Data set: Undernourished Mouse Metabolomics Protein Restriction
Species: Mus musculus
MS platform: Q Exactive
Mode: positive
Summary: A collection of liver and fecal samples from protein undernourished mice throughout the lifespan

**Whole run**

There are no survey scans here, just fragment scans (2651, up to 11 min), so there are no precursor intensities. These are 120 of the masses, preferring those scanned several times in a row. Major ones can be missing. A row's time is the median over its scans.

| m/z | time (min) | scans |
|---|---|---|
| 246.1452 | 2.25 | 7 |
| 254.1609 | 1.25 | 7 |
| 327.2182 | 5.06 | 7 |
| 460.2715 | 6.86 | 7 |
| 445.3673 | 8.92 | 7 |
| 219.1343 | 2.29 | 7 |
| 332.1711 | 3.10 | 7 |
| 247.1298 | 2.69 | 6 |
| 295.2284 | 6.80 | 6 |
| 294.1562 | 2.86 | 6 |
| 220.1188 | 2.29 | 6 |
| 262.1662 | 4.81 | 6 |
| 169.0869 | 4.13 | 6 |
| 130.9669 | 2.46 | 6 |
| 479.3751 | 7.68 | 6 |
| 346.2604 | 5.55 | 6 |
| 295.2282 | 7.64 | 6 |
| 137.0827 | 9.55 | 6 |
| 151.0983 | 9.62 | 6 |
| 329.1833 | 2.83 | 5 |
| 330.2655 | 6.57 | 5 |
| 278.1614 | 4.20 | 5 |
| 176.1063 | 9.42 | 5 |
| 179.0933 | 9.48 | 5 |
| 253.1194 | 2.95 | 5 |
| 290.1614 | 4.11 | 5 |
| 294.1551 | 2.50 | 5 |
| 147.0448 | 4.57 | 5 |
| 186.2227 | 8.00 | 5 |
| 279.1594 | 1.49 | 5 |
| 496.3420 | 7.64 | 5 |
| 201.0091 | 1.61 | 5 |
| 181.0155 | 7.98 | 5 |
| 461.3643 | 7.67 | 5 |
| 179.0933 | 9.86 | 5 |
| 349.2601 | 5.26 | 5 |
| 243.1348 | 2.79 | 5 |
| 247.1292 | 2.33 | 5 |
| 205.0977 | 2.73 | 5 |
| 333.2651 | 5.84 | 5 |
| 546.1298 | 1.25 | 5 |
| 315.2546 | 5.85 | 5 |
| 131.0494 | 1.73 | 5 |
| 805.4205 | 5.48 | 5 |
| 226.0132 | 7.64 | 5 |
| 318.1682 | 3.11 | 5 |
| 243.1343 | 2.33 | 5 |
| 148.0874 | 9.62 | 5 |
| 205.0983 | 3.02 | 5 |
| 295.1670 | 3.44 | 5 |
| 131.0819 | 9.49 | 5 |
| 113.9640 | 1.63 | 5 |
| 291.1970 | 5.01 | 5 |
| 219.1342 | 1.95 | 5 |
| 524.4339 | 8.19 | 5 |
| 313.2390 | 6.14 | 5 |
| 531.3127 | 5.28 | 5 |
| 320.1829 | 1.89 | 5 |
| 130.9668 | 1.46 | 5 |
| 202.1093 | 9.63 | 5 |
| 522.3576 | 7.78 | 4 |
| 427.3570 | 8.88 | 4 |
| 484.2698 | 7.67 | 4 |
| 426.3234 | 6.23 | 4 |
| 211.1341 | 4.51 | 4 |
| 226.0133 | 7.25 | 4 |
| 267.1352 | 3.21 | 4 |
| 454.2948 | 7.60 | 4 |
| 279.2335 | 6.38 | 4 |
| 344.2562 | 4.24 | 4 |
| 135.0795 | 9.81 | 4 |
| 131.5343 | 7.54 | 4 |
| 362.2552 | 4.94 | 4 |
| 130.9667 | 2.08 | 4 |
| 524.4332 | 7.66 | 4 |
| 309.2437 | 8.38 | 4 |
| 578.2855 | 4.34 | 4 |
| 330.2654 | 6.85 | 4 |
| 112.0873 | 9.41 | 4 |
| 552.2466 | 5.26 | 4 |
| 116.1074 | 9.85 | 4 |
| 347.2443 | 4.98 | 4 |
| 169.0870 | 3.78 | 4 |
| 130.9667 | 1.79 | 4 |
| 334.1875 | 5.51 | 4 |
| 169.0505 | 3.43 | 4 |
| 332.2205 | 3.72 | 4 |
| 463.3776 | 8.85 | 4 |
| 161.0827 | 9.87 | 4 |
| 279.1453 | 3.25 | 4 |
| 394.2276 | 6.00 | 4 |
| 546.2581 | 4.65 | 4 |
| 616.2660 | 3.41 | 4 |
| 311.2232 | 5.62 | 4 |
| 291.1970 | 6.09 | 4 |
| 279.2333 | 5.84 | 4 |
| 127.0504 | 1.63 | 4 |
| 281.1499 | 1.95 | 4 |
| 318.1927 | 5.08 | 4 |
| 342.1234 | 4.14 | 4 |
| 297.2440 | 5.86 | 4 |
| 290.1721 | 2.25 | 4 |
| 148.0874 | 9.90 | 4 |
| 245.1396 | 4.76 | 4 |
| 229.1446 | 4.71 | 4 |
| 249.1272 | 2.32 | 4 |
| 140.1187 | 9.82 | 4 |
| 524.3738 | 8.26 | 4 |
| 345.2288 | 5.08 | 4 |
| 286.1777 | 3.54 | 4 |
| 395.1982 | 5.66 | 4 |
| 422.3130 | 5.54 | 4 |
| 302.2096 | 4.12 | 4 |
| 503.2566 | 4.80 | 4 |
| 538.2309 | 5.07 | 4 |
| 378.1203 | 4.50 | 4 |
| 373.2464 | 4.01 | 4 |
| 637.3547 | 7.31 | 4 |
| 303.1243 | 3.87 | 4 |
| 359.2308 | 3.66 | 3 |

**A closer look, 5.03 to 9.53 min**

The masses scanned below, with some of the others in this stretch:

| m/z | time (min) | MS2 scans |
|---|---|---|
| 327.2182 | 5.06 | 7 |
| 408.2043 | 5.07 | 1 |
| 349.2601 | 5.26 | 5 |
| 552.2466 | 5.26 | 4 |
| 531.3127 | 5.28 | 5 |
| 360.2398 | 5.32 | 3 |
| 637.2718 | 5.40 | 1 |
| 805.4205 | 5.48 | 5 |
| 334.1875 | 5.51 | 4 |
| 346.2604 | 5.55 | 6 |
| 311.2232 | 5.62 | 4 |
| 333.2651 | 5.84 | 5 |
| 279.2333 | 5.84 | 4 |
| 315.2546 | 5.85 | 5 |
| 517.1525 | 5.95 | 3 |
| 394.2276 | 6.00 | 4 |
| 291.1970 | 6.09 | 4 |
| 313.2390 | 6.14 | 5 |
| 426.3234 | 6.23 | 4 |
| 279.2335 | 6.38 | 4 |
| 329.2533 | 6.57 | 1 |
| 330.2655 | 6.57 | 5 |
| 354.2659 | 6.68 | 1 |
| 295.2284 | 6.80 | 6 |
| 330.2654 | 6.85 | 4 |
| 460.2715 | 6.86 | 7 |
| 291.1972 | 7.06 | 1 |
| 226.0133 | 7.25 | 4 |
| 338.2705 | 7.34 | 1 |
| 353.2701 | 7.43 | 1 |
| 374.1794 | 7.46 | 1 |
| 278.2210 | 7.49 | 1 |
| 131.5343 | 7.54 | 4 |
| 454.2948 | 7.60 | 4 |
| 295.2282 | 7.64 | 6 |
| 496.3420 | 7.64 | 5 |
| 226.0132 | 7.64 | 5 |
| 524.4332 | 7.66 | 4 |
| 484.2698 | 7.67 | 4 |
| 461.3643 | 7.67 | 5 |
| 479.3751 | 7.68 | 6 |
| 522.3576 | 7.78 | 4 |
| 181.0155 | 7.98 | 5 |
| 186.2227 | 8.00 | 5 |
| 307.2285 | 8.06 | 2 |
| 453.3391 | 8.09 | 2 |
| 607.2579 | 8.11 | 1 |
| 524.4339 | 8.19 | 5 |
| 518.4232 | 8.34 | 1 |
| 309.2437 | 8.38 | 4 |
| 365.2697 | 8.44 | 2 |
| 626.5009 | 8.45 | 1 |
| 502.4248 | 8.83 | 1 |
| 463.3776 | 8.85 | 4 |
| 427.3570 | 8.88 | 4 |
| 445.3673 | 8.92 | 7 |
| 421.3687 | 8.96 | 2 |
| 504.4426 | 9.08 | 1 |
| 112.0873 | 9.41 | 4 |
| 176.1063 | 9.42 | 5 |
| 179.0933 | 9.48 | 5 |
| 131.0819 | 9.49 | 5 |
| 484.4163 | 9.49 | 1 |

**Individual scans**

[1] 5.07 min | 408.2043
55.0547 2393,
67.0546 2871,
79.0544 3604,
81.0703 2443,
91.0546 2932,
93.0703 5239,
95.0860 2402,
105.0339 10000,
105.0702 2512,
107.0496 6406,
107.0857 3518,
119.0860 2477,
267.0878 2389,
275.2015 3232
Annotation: Tentative composition C21H30NO7+.
Peak formulas, by exact mass: 55.0547: C4H7+; 67.0546: C5H7+; 79.0544: C6H7+; 81.0703: C6H9+; 91.0546: C7H7+; 93.0703: C7H9+; 95.0860: C7H11+; 105.0339: C7H5O+; 105.0702: C8H9+; 107.0496: C7H7O+; 107.0857: C8H11+; 119.0860: C9H11+; 267.0878: C13H15O6+; 275.2015: C18H27O2+

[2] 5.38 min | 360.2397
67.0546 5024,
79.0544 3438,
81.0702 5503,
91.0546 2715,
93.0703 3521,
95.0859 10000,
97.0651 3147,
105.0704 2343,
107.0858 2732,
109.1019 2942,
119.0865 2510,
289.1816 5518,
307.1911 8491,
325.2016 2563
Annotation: Ion C18H34NO6+, likely [M+NH4]+ of C18H30O6; structure open.
Peak formulas, by exact mass: 67.0546: C5H7+; 79.0544: C6H7+; 81.0702: C6H9+; 91.0546: C7H7+; 93.0703: C7H9+; 95.0859: C7H11+; 97.0651: C6H9O+; 105.0704: C8H9+; 107.0858: C8H11+; 109.1019: C8H13+; 119.0865: C9H11+; 289.1816: C18H25O3+; 307.1911: C18H27O4+; 325.2016: C18H29O5+

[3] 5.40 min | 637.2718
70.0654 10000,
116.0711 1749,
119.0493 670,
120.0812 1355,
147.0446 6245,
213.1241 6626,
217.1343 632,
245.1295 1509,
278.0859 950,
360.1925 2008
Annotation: By mass alone: 120.0812 C8H10N+, 116.0711 C5H10NO2+, 70.0654 C4H8N+. Often a marker: 70.0654 (proline immonium); isomers are possible. Formula: undetermined. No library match.

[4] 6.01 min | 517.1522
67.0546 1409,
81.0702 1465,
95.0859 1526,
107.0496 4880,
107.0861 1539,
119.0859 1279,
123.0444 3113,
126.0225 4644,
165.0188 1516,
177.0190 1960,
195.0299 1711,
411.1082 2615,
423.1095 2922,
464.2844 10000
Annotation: Ion C29H25O9+, likely [M+H]+ of C29H24O9; structure open.
Peak formulas, by exact mass: 67.0546: C5H7+; 81.0702: C6H9+; 95.0859: C7H11+; 107.0496: C7H7O+; 107.0861: C8H11+; 119.0859: C9H11+; 123.0444: C7H7O2+; 165.0188: C8H5O4+; 177.0190: C9H5O4+; 195.0299: C9H7O5+; 411.1082: C22H19O8+; 423.1095: C23H19O8+
Possible structures for C29H24O9 [M+H]+ (probability): O=C1c2c(O)c(Cc3ccc(O)cc3)c(O)c(Cc3ccc(O)cc3)c2OC(c2ccc(O)c(O)c2)C1O 47%; other 53%

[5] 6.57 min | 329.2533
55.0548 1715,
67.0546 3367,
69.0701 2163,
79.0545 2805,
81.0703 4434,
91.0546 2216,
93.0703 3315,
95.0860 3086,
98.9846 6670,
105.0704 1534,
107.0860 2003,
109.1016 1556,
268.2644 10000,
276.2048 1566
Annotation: Composition C18H34NO4+; not identified further. What was isolated is the M+1 isotope of that ion.

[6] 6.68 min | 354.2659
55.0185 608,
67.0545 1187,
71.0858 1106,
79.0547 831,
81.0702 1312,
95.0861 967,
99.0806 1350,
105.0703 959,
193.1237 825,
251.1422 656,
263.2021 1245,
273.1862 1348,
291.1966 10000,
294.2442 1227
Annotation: Ion C20H36NO4+, likely [M+NH4]+ of C20H32O4; structure open.
Peak formulas, by exact mass: 55.0185: C3H3O+; 67.0545: C5H7+; 71.0858: C5H11+; 79.0547: C6H7+; 81.0702: C6H9+; 95.0861: C7H11+; 99.0806: C6H11O+; 105.0703: C8H9+; 193.1237: C12H17O2+; 263.2021: C17H27O2+; 273.1862: C18H25O2+; 291.1966: C18H27O3+; 294.2442: C18H32NO2+

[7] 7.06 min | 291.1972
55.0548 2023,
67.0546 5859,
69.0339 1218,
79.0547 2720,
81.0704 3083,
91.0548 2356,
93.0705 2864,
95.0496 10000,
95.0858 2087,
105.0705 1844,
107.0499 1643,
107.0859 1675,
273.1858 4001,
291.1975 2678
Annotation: Composition C18H27O3+; not identified further.
Peak formulas, by exact mass: 55.0548: C4H7+; 67.0546: C5H7+; 69.0339: C4H5O+; 79.0547: C6H7+; 81.0704: C6H9+; 91.0548: C7H7+; 93.0705: C7H9+; 95.0496: C6H7O+; 95.0858: C7H11+; 105.0705: C8H9+; 107.0499: C7H7O+; 107.0859: C8H11+; 273.1858: C18H25O2+; 291.1975: C18H27O3+ (precursor)

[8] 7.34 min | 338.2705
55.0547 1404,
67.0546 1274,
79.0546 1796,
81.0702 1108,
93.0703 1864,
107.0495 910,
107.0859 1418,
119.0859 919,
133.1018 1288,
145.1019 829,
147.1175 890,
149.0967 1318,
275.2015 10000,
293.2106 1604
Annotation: Composition C20H36NO3+; not identified further.
Peak formulas, by exact mass: 55.0547: C4H7+; 67.0546: C5H7+; 79.0546: C6H7+; 81.0702: C6H9+; 93.0703: C7H9+; 107.0495: C7H7O+; 107.0859: C8H11+; 119.0859: C9H11+; 133.1018: C10H13+; 145.1019: C11H13+; 147.1175: C11H15+; 149.0967: C10H13O+; 275.2015: C18H27O2+

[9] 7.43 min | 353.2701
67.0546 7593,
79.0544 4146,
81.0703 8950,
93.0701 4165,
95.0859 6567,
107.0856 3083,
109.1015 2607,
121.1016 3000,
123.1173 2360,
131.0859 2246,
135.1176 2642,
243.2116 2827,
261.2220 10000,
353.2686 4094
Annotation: Composition C21H37O4+; not identified further. Likely class: Fatty Acyls.
Peak formulas, by exact mass: 67.0546: C5H7+; 79.0544: C6H7+; 81.0703: C6H9+; 93.0701: C7H9+; 95.0859: C7H11+; 107.0856: C8H11+; 109.1015: C8H13+; 121.1016: C9H13+; 123.1173: C9H15+; 131.0859: C10H11+; 135.1176: C10H15+; 243.2116: C18H27+; 261.2220: C18H29O+; 353.2686: C21H37O4+ (precursor)

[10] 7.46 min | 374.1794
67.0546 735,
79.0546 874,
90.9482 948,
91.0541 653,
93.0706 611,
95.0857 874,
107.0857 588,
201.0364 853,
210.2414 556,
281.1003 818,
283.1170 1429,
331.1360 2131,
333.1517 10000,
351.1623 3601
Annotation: Reads as iron adduct ion (FeC17H35N2OCl+).

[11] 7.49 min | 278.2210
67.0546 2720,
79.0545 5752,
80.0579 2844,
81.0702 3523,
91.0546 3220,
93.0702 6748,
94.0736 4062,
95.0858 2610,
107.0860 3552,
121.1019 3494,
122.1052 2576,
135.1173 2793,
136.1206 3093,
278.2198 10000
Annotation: A weak lead: FA 18:3;O, C18H30O3, [M+H-H2O]+. What was isolated is the M+1 isotope of that ion.

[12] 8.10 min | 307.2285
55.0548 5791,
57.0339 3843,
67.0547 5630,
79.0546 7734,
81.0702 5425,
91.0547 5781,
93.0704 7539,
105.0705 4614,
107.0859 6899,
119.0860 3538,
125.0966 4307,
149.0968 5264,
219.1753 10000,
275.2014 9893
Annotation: Composition C19H31O3+; not identified further.
Peak formulas, by exact mass: 55.0548: C4H7+; 57.0339: C3H5O+; 67.0547: C5H7+; 79.0546: C6H7+; 81.0702: C6H9+; 91.0547: C7H7+; 93.0704: C7H9+; 105.0705: C8H9+; 107.0859: C8H11+; 119.0860: C9H11+; 125.0966: C8H13O+; 149.0968: C10H13O+; 219.1753: C15H23O+; 275.2014: C18H27O2+

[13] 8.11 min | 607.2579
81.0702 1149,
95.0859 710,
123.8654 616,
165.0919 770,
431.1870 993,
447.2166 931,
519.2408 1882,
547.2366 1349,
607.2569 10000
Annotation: Tentative composition C35H35N4O6+.
Peak formulas, by exact mass: 81.0702: C6H9+; 95.0859: C7H11+; 165.0919: C10H13O2+; 519.2408: C32H31N4O3+; 547.2366: C33H31N4O4+; 607.2569: C35H35N4O6+ (precursor)

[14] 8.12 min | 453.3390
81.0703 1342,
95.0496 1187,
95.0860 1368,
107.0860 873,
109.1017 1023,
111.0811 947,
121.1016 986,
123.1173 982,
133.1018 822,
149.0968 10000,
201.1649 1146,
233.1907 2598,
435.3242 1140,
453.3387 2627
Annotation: Composition C30H45O3+; not identified further.
Peak formulas, by exact mass: 81.0703: C6H9+; 95.0496: C6H7O+; 95.0860: C7H11+; 107.0860: C8H11+; 109.1017: C8H13+; 111.0811: C7H11O+; 121.1016: C9H13+; 123.1173: C9H15+; 133.1018: C10H13+; 149.0968: C10H13O+; 201.1649: C15H21+; 233.1907: C16H25O+; 453.3387: C30H45O3+ (precursor)

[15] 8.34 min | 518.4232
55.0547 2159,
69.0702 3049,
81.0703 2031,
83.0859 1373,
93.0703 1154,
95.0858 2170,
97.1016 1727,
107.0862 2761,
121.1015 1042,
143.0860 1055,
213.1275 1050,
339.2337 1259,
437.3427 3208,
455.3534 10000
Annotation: Tentative composition C32H56NO4+.
Peak formulas, by exact mass: 55.0547: C4H7+; 69.0702: C5H9+; 81.0703: C6H9+; 83.0859: C6H11+; 93.0703: C7H9+; 95.0858: C7H11+; 97.1016: C7H13+; 107.0862: C8H11+; 121.1015: C9H13+; 143.0860: C11H11+; 213.1275: C15H17O+; 437.3427: C30H45O2+; 455.3534: C30H47O3+

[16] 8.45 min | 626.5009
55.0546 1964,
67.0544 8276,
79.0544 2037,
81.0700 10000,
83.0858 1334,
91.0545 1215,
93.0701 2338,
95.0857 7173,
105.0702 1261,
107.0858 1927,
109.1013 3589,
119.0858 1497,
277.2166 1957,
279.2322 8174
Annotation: Ion C36H68NO7+, likely [M+NH4]+ of C36H64O7; structure open. Likely class: Fatty Acyls.
Peak formulas, by exact mass: 55.0546: C4H7+; 67.0544: C5H7+; 79.0544: C6H7+; 81.0700: C6H9+; 83.0858: C6H11+; 91.0545: C7H7+; 93.0701: C7H9+; 95.0857: C7H11+; 105.0702: C8H9+; 107.0858: C8H11+; 109.1013: C8H13+; 119.0858: C9H11+; 277.2166: C18H29O2+; 279.2322: C18H31O2+

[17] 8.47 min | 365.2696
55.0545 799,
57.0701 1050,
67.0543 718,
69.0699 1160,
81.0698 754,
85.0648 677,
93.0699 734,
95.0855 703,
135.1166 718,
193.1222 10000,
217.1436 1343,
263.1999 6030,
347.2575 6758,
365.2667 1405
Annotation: Ion C22H37O4+, likely [M+H]+ of C22H36O4; structure open.
Peak formulas, by exact mass: 55.0545: C4H7+; 57.0701: C4H9+; 67.0543: C5H7+; 69.0699: C5H9+; 81.0698: C6H9+; 85.0648: C5H9O+; 93.0699: C7H9+; 95.0855: C7H11+; 135.1166: C10H15+; 193.1222: C12H17O2+; 217.1436: C11H21O4+; 365.2667: C22H37O4+ (precursor)

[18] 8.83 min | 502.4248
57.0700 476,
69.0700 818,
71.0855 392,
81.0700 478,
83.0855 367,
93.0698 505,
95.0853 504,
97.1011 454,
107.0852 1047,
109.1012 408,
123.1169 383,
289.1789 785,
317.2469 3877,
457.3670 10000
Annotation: Composition C32H56NO3+; not identified further.

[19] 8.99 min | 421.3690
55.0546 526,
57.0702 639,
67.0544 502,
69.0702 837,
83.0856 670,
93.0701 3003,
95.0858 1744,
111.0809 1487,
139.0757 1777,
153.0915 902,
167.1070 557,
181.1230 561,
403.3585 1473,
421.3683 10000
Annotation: Composition C27H49O3+; not identified further.
Peak formulas, by exact mass: 55.0546: C4H7+; 57.0702: C4H9+; 67.0544: C5H7+; 69.0702: C5H9+; 83.0856: C6H11+; 93.0701: C7H9+; 95.0858: C7H11+; 111.0809: C7H11O+; 139.0757: C8H11O2+; 153.0915: C9H13O2+; 167.1070: C10H15O2+; 181.1230: C11H17O2+; 403.3585: C27H47O2+; 421.3683: C27H49O3+ (precursor)

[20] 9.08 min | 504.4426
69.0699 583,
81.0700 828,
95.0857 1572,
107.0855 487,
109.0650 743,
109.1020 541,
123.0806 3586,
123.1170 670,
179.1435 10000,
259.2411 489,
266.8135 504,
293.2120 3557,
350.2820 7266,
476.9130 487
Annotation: Ranked ion formulas (unconfirmed): C32H58NO3+ 0.89. Assuming C32H58NO3+: assigned ions: 293.2120 C18H29O3+, 179.1435 C12H19O+, 123.1170 C9H15+, 123.0806 C8H11O+, 109.1020 C8H13+, 109.0650 C7H9O+, 107.0855 C8H11+, 95.0857 C7H11+, 81.0700 C6H9+, 69.0699 C5H9+. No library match.

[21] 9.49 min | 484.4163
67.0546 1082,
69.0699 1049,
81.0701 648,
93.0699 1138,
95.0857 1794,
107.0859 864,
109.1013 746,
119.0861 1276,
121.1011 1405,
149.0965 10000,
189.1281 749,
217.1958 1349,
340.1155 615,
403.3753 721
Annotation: Tentative composition C32H54NO2+.
Peak formulas, by exact mass: 67.0546: C5H7+; 69.0699: C5H9+; 81.0701: C6H9+; 93.0699: C7H9+; 95.0857: C7H11+; 107.0859: C8H11+; 109.1013: C8H13+; 119.0861: C9H11+; 121.1011: C9H13+; 149.0965: C10H13O+; 189.1281: C13H17O+; 217.1958: C16H25+

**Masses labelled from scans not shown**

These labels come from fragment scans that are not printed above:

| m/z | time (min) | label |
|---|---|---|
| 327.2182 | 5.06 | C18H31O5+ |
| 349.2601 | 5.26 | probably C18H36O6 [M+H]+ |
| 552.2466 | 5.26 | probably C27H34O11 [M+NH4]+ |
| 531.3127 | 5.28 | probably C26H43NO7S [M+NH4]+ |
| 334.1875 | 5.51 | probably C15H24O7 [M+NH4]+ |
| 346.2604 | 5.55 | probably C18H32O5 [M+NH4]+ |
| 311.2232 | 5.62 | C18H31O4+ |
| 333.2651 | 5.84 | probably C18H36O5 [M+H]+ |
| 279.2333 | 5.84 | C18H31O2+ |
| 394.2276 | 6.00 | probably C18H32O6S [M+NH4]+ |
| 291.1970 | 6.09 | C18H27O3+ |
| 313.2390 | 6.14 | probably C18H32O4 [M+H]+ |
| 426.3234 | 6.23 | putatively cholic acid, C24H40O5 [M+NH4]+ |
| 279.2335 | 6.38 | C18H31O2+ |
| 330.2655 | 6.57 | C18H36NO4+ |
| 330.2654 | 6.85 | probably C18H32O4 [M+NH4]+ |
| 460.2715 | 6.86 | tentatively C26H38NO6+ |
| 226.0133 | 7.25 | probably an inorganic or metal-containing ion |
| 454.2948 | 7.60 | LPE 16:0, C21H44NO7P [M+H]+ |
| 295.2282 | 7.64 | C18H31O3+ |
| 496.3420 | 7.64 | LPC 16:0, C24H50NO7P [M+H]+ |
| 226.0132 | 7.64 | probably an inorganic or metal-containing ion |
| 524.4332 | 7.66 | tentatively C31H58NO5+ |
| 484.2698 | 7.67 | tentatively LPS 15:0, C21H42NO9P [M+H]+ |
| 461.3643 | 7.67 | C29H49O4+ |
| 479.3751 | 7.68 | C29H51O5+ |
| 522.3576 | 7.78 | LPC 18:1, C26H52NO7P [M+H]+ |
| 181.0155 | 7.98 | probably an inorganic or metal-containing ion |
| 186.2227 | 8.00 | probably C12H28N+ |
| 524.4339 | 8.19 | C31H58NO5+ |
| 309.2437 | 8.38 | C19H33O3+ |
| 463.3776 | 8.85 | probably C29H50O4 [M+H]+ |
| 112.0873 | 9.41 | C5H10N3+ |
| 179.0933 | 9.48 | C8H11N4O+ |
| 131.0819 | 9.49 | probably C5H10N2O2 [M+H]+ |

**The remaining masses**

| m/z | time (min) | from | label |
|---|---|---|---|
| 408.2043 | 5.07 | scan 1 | tentatively C21H30NO7+ |
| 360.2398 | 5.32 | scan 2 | probably C18H30O6 [M+NH4]+ |
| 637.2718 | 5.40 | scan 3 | unassigned |
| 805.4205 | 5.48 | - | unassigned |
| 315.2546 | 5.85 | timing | probably [M+H-H2O]+ of the molecule that gives 333.2651 (C18H36O5) |
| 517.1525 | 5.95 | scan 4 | probably C29H24O9 [M+H]+ |
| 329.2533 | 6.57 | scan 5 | perhaps an isotope peak of C18H34NO4+ |
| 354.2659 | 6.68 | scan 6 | probably C20H32O4 [M+NH4]+ |
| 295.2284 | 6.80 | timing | probably [M+H-H2O]+ of the molecule that gives 330.2654 (C18H32O4) |
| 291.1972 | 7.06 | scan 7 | C18H27O3+ |
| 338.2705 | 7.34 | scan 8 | C20H36NO3+ |
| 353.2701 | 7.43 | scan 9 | C21H37O4+ |
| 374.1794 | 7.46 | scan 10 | probably an iron adduct ion |
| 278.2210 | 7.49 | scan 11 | perhaps an isotope peak of C18H29O2+ |
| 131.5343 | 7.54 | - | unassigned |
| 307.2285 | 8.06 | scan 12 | C19H31O3+ |
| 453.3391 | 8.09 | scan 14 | C30H45O3+ |
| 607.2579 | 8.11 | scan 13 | tentatively C35H35N4O6+ |
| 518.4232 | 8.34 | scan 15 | tentatively C32H56NO4+ |
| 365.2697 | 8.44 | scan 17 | probably C22H36O4 [M+H]+ |
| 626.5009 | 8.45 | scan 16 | probably C36H64O7 [M+NH4]+ |
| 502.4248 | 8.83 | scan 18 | probably C32H56NO3+ |
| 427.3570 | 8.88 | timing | probably [M+H-2H2O]+ of the molecule that gives 463.3776 (C29H50O4) |
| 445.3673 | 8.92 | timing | probably [M+H-H2O]+ of the molecule that gives 463.3776 (C29H50O4) |
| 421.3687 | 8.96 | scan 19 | C27H49O3+ |
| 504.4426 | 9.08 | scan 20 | unassigned |
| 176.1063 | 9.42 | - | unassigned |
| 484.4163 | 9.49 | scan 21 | tentatively C32H54NO2+ |

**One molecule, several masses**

- At 5.84 min, 2 masses probably come from one molecule, C18H36O5: 333.2651 [M+H]+ and 315.2546 [M+H-H2O]+.
- At 6.85 min, 2 masses probably come from one molecule, C18H32O4: 330.2654 [M+NH4]+ and 295.2284 [M+H-H2O]+.
- At 8.85 min, 3 masses probably come from one molecule, C29H50O4: 463.3776 [M+H]+, 445.3673 [M+H-H2O]+ and 427.3570 [M+H-2H2O]+.